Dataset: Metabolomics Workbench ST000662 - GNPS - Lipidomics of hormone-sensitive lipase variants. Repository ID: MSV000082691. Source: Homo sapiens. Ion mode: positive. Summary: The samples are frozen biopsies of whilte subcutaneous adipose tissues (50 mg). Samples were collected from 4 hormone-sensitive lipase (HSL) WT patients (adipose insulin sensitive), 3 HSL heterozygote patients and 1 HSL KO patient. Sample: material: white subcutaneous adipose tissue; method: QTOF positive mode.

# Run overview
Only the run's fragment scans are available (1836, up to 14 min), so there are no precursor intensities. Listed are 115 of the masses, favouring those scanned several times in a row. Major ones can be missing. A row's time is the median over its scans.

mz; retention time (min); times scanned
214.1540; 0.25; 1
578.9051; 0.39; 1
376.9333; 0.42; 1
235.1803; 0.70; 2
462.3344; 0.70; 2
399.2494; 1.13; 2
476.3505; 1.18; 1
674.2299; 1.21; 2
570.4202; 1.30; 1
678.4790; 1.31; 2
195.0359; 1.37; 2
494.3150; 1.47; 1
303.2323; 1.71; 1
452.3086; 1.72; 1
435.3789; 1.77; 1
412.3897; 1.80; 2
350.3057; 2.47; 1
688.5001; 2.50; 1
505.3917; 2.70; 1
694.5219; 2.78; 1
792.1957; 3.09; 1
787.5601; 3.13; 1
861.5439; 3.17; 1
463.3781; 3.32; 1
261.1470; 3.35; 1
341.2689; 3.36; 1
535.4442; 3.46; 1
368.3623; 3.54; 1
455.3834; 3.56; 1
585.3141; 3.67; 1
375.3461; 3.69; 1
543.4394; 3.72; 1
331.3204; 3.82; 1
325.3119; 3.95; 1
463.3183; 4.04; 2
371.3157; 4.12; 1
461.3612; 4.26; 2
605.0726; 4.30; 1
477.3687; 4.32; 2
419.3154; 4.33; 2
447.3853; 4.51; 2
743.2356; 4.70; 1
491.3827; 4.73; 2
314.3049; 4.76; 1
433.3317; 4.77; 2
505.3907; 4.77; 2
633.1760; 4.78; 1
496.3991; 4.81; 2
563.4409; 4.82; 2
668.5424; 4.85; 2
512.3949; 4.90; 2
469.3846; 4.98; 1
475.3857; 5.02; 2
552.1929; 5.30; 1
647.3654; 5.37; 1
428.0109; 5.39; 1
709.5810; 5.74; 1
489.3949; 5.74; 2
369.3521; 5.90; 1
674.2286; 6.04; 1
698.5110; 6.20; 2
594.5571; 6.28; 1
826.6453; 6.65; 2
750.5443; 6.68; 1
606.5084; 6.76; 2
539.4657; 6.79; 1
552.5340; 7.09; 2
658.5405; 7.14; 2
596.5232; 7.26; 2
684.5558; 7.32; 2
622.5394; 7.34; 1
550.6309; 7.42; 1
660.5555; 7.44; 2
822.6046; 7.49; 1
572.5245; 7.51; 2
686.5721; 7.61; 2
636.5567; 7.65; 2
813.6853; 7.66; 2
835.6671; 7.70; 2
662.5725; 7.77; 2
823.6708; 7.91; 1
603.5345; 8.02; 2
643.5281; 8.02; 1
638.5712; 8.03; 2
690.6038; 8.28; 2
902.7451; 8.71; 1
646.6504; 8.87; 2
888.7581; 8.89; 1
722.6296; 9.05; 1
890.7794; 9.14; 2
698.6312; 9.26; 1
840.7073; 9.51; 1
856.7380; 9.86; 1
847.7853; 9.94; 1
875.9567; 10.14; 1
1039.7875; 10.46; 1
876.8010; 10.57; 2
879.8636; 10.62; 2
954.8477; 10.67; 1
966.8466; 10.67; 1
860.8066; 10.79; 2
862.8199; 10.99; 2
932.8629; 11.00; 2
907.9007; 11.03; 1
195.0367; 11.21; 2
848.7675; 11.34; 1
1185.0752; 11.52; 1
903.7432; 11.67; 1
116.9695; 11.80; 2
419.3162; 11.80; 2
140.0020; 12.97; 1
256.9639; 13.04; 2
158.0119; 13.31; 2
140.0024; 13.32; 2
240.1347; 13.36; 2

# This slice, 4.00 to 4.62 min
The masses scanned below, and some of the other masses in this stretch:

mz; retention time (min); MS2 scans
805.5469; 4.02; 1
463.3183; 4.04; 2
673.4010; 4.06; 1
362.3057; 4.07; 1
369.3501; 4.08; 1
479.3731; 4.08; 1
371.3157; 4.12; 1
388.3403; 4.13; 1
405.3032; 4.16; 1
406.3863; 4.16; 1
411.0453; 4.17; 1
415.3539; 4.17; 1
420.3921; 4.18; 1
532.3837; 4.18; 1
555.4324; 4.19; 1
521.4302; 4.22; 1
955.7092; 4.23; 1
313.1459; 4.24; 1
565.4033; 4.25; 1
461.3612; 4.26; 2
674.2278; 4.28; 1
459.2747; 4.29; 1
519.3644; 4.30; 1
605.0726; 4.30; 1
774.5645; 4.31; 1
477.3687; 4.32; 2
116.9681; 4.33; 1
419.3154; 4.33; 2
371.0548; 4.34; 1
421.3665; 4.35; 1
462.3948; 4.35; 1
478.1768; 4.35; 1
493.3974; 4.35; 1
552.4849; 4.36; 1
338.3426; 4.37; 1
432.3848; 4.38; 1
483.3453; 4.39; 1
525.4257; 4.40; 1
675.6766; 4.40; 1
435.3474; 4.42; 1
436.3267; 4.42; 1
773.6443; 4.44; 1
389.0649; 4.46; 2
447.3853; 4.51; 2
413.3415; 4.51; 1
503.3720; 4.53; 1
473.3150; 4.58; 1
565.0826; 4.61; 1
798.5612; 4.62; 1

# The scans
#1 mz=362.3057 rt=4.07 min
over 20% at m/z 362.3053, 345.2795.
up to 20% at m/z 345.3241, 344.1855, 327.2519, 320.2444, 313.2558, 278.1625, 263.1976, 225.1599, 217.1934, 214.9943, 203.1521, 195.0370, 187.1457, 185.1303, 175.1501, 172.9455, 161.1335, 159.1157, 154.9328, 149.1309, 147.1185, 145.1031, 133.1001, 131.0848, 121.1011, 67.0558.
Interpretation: Composition C23H40NO2+; not identified further.

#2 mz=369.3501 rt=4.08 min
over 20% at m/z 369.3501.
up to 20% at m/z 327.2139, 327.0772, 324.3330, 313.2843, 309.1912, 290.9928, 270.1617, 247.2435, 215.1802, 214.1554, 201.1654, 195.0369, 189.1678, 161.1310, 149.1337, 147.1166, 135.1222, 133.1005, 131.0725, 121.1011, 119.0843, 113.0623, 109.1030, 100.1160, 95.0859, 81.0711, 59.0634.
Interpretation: Fragments with one fitting formula: 149.1337 C11H17+, 147.1166 C11H15+, 121.1011 C9H13+, 95.0859 C7H11+. No formula scored well. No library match.

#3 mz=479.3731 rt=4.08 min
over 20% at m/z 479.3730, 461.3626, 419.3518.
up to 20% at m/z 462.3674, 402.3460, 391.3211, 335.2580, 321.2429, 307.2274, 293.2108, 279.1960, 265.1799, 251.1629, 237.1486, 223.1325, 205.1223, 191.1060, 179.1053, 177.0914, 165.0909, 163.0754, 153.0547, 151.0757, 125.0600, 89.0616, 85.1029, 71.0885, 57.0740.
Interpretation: Ion C29H51O5+, likely [M+H]+ of C29H50O5; structure open. Estimated probability 0.84.
Peaks:
m/z 479.3730 C29H51O5+ (precursor)
m/z 461.3626 C29H49O4+
m/z 419.3518 C27H47O3+
m/z 391.3211 C25H43O3+
m/z 335.2580 C21H35O3+
m/z 321.2429 C20H33O3+
m/z 307.2274 C19H31O3+
m/z 293.2108 C18H29O3+
m/z 279.1960 C17H27O3+
m/z 265.1799 C16H25O3+
m/z 237.1486 C14H21O3+
m/z 223.1325 C13H19O3+
m/z 205.1223 C13H17O2+
m/z 177.0914 C11H13O2+
m/z 165.0909 C10H13O2+
m/z 163.0754 C10H11O2+
m/z 153.0547 C8H9O3+
m/z 151.0757 C9H11O2+
m/z 125.0600 C7H9O2+

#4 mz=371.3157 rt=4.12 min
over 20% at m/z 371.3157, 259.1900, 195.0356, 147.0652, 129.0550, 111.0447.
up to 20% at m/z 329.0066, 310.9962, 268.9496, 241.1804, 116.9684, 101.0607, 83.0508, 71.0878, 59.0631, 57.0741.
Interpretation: [M+H]+ of C22H42O4, probably Di(2-ethylhexyl) adipate, CCCCC(CC)COC(=O)CCCCC(=O)OCC(CC)CCCC. Estimated probability 0.76. Class: Fatty Acyls.
Structure candidates for C22H42O4 [M+H]+, most likely first:
Di(2-ethylhexyl) adipate, CCCCC(CC)COC(=O)CCCCC(=O)OCC(CC)CCCC, p=0.76
Dioctyl adipate, CCCCCCCCOC(=O)CCCCC(=O)OCCCCCCCC, p=0.05
something else, p=0.19
Peaks:
m/z 371.3157 C22H43O4+ (precursor)
m/z 259.1900 C14H27O4+
m/z 241.1804 C14H25O3+
m/z 147.0652 C6H11O4+
m/z 129.0550 C6H9O3+
m/z 111.0447 C6H7O2+
m/z 101.0607 C5H9O2+

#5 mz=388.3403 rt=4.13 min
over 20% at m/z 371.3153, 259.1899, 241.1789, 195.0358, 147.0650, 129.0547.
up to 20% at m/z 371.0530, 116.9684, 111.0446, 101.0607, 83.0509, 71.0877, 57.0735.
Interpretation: [M+NH4]+ of C22H42O4, probably Di(2-ethylhexyl) adipate, CCCCC(CC)COC(=O)CCCCC(=O)OCC(CC)CCCC. Estimated probability 0.83. Class: Fatty Acyls.
Structure candidates for C22H42O4 [M+NH4]+, most likely first:
Di(2-ethylhexyl) adipate, CCCCC(CC)COC(=O)CCCCC(=O)OCC(CC)CCCC, p=0.83
Dioctyl adipate, CCCCCCCCOC(=O)CCCCC(=O)OCCCCCCCC, p=0.07
something else, p=0.10
Peaks:
m/z 371.3153 C22H43O4+
m/z 259.1899 C14H27O4+
m/z 147.0650 C6H11O4+
m/z 129.0547 C6H9O3+
m/z 111.0446 C6H7O2+
m/z 101.0607 C5H9O2+

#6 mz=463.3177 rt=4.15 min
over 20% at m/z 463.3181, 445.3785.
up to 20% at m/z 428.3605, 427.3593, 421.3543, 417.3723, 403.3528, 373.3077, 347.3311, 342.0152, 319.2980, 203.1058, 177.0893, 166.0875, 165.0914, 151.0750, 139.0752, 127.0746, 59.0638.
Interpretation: Composition C29H44NaO3+; not identified further. This ion alone may not settle the call.

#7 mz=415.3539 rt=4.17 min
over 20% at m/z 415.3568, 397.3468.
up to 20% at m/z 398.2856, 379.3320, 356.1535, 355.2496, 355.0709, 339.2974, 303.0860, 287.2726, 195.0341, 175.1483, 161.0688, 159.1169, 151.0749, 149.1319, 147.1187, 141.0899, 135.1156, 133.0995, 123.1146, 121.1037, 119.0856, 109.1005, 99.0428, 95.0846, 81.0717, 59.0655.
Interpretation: Losses from the precursor: 2 H2O to 379.3320. Fragments with one fitting formula: 159.1169 C12H15+, 149.1319 C11H17+, 119.0856 C9H11+. No formula scored well. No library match.

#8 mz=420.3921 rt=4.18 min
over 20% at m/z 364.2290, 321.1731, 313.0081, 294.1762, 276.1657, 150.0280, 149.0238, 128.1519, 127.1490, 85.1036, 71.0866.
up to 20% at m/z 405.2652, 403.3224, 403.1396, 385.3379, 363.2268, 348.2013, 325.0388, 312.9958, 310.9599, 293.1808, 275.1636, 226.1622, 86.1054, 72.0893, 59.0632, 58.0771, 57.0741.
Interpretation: Fragments with one fitting formula: 127.1490 C9H19+, 71.0866 C5H11+. No formula scored well. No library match.

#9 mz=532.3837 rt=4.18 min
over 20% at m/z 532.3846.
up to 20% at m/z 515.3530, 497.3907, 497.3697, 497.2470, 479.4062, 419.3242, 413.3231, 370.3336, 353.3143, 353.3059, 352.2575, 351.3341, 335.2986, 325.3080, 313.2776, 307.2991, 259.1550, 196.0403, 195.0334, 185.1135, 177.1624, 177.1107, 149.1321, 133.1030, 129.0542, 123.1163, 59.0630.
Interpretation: Losses from the precursor: C6H10O5 to 370.3336. Fragments with one fitting formula: 149.1321 C11H17+, 123.1163 C9H15+. No formula scored well. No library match.

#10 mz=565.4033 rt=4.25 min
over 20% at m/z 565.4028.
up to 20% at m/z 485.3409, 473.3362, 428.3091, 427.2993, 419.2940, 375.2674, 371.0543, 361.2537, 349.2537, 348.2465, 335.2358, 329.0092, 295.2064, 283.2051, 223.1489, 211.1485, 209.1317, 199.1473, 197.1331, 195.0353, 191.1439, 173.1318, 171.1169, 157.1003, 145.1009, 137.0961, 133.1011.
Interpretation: Composition C40H53O2+; not identified further. Estimated probability 0.96.
Peaks:
m/z 565.4028 C40H53O2+ (precursor)
m/z 485.3409 C34H45O2+
m/z 428.3091 C31H40O+•
m/z 427.2993 C31H39O+
m/z 419.2940 C29H39O2+
m/z 375.2674 C27H35O+
m/z 361.2537 C26H33O+
m/z 349.2537 C25H33O+
m/z 348.2465 C25H32O+•
m/z 295.2064 C21H27O+
m/z 283.2051 C20H27O+
m/z 223.1489 C17H19+
m/z 211.1485 C16H19+
m/z 197.1331 C15H17+
m/z 191.1439 C13H19O+
m/z 171.1169 C13H15+
m/z 145.1009 C11H13+
m/z 137.0961 C9H13O+
m/z 133.1011 C10H13+

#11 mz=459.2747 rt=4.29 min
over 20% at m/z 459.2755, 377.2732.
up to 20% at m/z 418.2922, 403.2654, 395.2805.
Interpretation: Candidate ion formulas, none certain: C28H35N4O2+ 0.18. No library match.

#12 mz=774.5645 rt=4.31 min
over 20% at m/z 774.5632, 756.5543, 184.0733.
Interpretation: Probably PC 34:2;O, C42H80NO9P, as [M+H]+. Estimated probability 0.75.
Peaks:
m/z 774.5632 C42H81NO9P+ (precursor)
m/z 756.5543 C42H79NO8P+
m/z 184.0733 C5H15NO4P+

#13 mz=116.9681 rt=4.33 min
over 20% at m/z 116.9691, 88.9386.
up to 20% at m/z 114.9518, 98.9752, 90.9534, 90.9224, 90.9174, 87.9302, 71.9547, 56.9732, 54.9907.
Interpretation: Reads as inorganic or metal-containing ion. Estimated probability 0.80.

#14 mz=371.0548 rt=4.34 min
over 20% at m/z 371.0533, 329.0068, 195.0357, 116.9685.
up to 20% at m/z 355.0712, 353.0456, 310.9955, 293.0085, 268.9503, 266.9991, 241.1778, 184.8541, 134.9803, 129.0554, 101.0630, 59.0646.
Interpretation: Reads as metal adduct ion. Estimated probability 0.78.

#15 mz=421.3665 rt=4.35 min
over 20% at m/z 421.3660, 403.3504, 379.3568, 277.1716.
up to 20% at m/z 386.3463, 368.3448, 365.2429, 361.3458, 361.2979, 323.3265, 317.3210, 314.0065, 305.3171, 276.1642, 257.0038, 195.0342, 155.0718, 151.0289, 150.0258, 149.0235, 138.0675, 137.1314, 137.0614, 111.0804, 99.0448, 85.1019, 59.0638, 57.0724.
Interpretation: Losses from the precursor: C2H2O to 379.3568. Fragments with one fitting formula: 99.0448 C5H7O2+, 85.1019 C6H13+. No formula scored well. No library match.

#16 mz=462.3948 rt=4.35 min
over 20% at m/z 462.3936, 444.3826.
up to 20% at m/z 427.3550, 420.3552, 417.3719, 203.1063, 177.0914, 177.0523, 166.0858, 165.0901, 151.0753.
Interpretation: Tentative composition C29H52NO3+. Estimated probability 0.67.
Peaks:
m/z 462.3936 C29H52NO3+ (precursor)
m/z 444.3826 C29H50NO2+
m/z 203.1063 C13H15O2+
m/z 166.0858 C9H12NO2+
m/z 151.0753 C9H11O2+

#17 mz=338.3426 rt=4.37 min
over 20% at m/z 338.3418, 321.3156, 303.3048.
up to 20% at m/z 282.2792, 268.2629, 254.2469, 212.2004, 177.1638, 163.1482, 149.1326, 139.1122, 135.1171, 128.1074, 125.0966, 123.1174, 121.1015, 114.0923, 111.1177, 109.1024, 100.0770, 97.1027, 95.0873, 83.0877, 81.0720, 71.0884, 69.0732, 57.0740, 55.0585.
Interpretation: Tentatively the lipid FA 22:1 amide (C22H43NO, [M+H]+). Estimated probability 0.51.
Peaks:
m/z 338.3418 C22H44NO+ (precursor)
m/z 321.3156 C22H41O+
m/z 303.3048 C22H39+
m/z 282.2792 C18H36NO+
m/z 268.2629 C17H34NO+
m/z 212.2004 C13H26NO+
m/z 177.1638 C13H21+
m/z 163.1482 C12H19+
m/z 149.1326 C11H17+
m/z 139.1122 C9H15O+
m/z 135.1171 C10H15+
m/z 128.1074 C7H14NO+
m/z 125.0966 C8H13O+
m/z 123.1174 C9H15+
m/z 121.1015 C9H13+
m/z 114.0923 C6H12NO+
m/z 111.1177 C8H15+
m/z 109.1024 C8H13+

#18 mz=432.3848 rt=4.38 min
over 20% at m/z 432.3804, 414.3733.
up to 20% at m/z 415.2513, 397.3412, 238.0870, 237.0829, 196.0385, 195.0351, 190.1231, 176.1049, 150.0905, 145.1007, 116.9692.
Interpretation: Candidate ion formulas, none certain: C28H50NO2+ 0.90. Top candidate: [M+H]+ of C28H49NO2. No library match.

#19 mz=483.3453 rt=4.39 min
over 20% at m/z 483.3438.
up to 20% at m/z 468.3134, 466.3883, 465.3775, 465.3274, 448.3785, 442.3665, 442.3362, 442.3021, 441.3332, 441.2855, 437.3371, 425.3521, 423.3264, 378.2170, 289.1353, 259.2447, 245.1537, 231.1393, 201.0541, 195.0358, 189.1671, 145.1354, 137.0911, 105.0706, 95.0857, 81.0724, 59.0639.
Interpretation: Tentative composition C29H48NaO4+. This ion alone may not settle the call.

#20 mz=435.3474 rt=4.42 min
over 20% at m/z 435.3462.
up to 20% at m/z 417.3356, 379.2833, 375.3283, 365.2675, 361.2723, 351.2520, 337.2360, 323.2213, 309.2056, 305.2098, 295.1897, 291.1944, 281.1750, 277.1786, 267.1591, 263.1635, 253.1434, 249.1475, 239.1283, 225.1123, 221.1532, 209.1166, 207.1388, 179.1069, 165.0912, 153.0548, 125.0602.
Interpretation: Tentative composition C27H47O4+. Estimated probability 0.78.
Peaks:
m/z 435.3462 C27H47O4+ (precursor)
m/z 417.3356 C27H45O3+
m/z 379.2833 C23H39O4+
m/z 375.3283 C25H43O2+
m/z 365.2675 C22H37O4+
m/z 351.2520 C21H35O4+
m/z 323.2213 C19H31O4+
m/z 309.2056 C18H29O4+
m/z 295.1897 C17H27O4+
m/z 281.1750 C16H25O4+
m/z 267.1591 C15H23O4+
m/z 263.1635 C16H23O3+
m/z 253.1434 C14H21O4+
m/z 239.1283 C13H19O4+
m/z 225.1123 C12H17O4+
m/z 221.1532 C14H21O2+
m/z 209.1166 C12H17O3+
m/z 207.1388 C13H19O2+
m/z 179.1069 C11H15O2+
m/z 165.0912 C10H13O2+
m/z 153.0548 C8H9O3+
m/z 125.0602 C7H9O2+

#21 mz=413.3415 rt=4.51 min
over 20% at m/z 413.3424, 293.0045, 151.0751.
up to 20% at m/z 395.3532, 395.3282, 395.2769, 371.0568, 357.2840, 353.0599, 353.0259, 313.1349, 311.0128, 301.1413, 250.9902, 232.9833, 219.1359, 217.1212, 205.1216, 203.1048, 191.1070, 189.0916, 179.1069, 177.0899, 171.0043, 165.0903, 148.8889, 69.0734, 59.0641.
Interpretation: Tentative composition C28H45O2+.

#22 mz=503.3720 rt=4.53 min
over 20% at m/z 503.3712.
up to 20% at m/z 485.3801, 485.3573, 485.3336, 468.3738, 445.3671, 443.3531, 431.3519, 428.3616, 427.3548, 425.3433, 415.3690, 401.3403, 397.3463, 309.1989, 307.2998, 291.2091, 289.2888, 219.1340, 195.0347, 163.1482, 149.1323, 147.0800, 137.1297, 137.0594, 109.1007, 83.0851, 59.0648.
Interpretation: Tentative composition C31H51O5+. Estimated probability 0.86.
Peaks:
m/z 503.3712 C31H51O5+ (precursor)
m/z 445.3671 C29H49O3+
m/z 443.3531 C29H47O3+
m/z 431.3519 C28H47O3+
m/z 425.3433 C29H45O2+
m/z 401.3403 C27H45O2+
m/z 397.3463 C28H45O+
m/z 307.2998 C21H39O+
m/z 289.2888 C21H37+
m/z 163.1482 C12H19+
m/z 149.1323 C11H17+
m/z 147.0800 C10H11O+
m/z 137.0594 C8H9O2+
m/z 109.1007 C8H13+
m/z 83.0851 C6H11+

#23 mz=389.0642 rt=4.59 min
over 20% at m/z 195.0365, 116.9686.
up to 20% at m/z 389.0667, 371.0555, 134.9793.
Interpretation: Possibly a dimer of the ion at 195.0365. Losses from the precursor: H2O to 371.0555. No formula scored well. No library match.

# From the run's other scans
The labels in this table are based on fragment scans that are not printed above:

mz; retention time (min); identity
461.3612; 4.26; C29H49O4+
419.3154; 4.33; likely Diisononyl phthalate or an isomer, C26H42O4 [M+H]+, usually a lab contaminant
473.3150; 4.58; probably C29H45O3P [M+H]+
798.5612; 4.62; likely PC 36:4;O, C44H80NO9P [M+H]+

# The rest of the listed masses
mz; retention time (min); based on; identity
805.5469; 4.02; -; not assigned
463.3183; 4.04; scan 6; probably C29H44NaO3+
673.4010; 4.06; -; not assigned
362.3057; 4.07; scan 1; probably C23H40NO2+
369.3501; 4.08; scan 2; not assigned
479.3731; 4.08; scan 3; probably C29H50O5 [M+H]+
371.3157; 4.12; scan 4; likely Di(2-ethylhexyl) adipate, C22H42O4 [M+H]+, usually a lab contaminant
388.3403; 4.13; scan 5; likely Di(2-ethylhexyl) adipate, C22H42O4 [M+NH4]+, usually a lab contaminant
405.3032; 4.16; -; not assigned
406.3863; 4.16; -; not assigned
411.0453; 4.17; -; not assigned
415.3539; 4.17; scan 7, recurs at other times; not assigned (perhaps background, or a peak's tail)
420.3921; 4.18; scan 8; not assigned
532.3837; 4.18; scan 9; not assigned
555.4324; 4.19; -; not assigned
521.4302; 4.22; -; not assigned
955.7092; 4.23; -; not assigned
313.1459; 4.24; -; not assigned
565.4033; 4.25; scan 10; C40H53O2+
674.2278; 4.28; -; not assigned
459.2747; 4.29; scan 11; not assigned
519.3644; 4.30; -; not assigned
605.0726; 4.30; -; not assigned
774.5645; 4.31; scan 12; likely PC 34:2;O, C42H80NO9P [M+H]+
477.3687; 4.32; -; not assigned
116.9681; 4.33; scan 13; probably an inorganic or metal-containing ion
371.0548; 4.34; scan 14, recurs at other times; probably a metal adduct ion (perhaps background, or a peak's tail)
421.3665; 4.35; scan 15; not assigned
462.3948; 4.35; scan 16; tentatively C29H52NO3+
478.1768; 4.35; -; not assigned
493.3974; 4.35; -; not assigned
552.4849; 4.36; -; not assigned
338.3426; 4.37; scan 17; tentatively FA 22:1 amide, C22H43NO [M+H]+, usually a lab contaminant
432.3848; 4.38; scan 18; not assigned
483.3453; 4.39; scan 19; tentatively C29H48NaO4+
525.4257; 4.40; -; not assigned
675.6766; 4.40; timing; probably [2M+H]+ of the molecule that gives 338.3426 (tentatively FA 22:1 amide), usually a lab contaminant
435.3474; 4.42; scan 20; tentatively C27H47O4+
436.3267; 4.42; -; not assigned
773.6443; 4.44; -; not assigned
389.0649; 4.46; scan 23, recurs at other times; not assigned (perhaps background, or a peak's tail)
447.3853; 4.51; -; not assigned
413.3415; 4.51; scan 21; tentatively C28H45O2+
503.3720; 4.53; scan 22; tentatively C31H51O5+
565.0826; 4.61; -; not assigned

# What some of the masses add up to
- At 4.37 min, 2 masses probably come from one molecule, tentatively FA 22:1 amide (C22H43NO), usually a lab contaminant: 338.3426 [M+H]+ and 675.6766 [2M+H]+.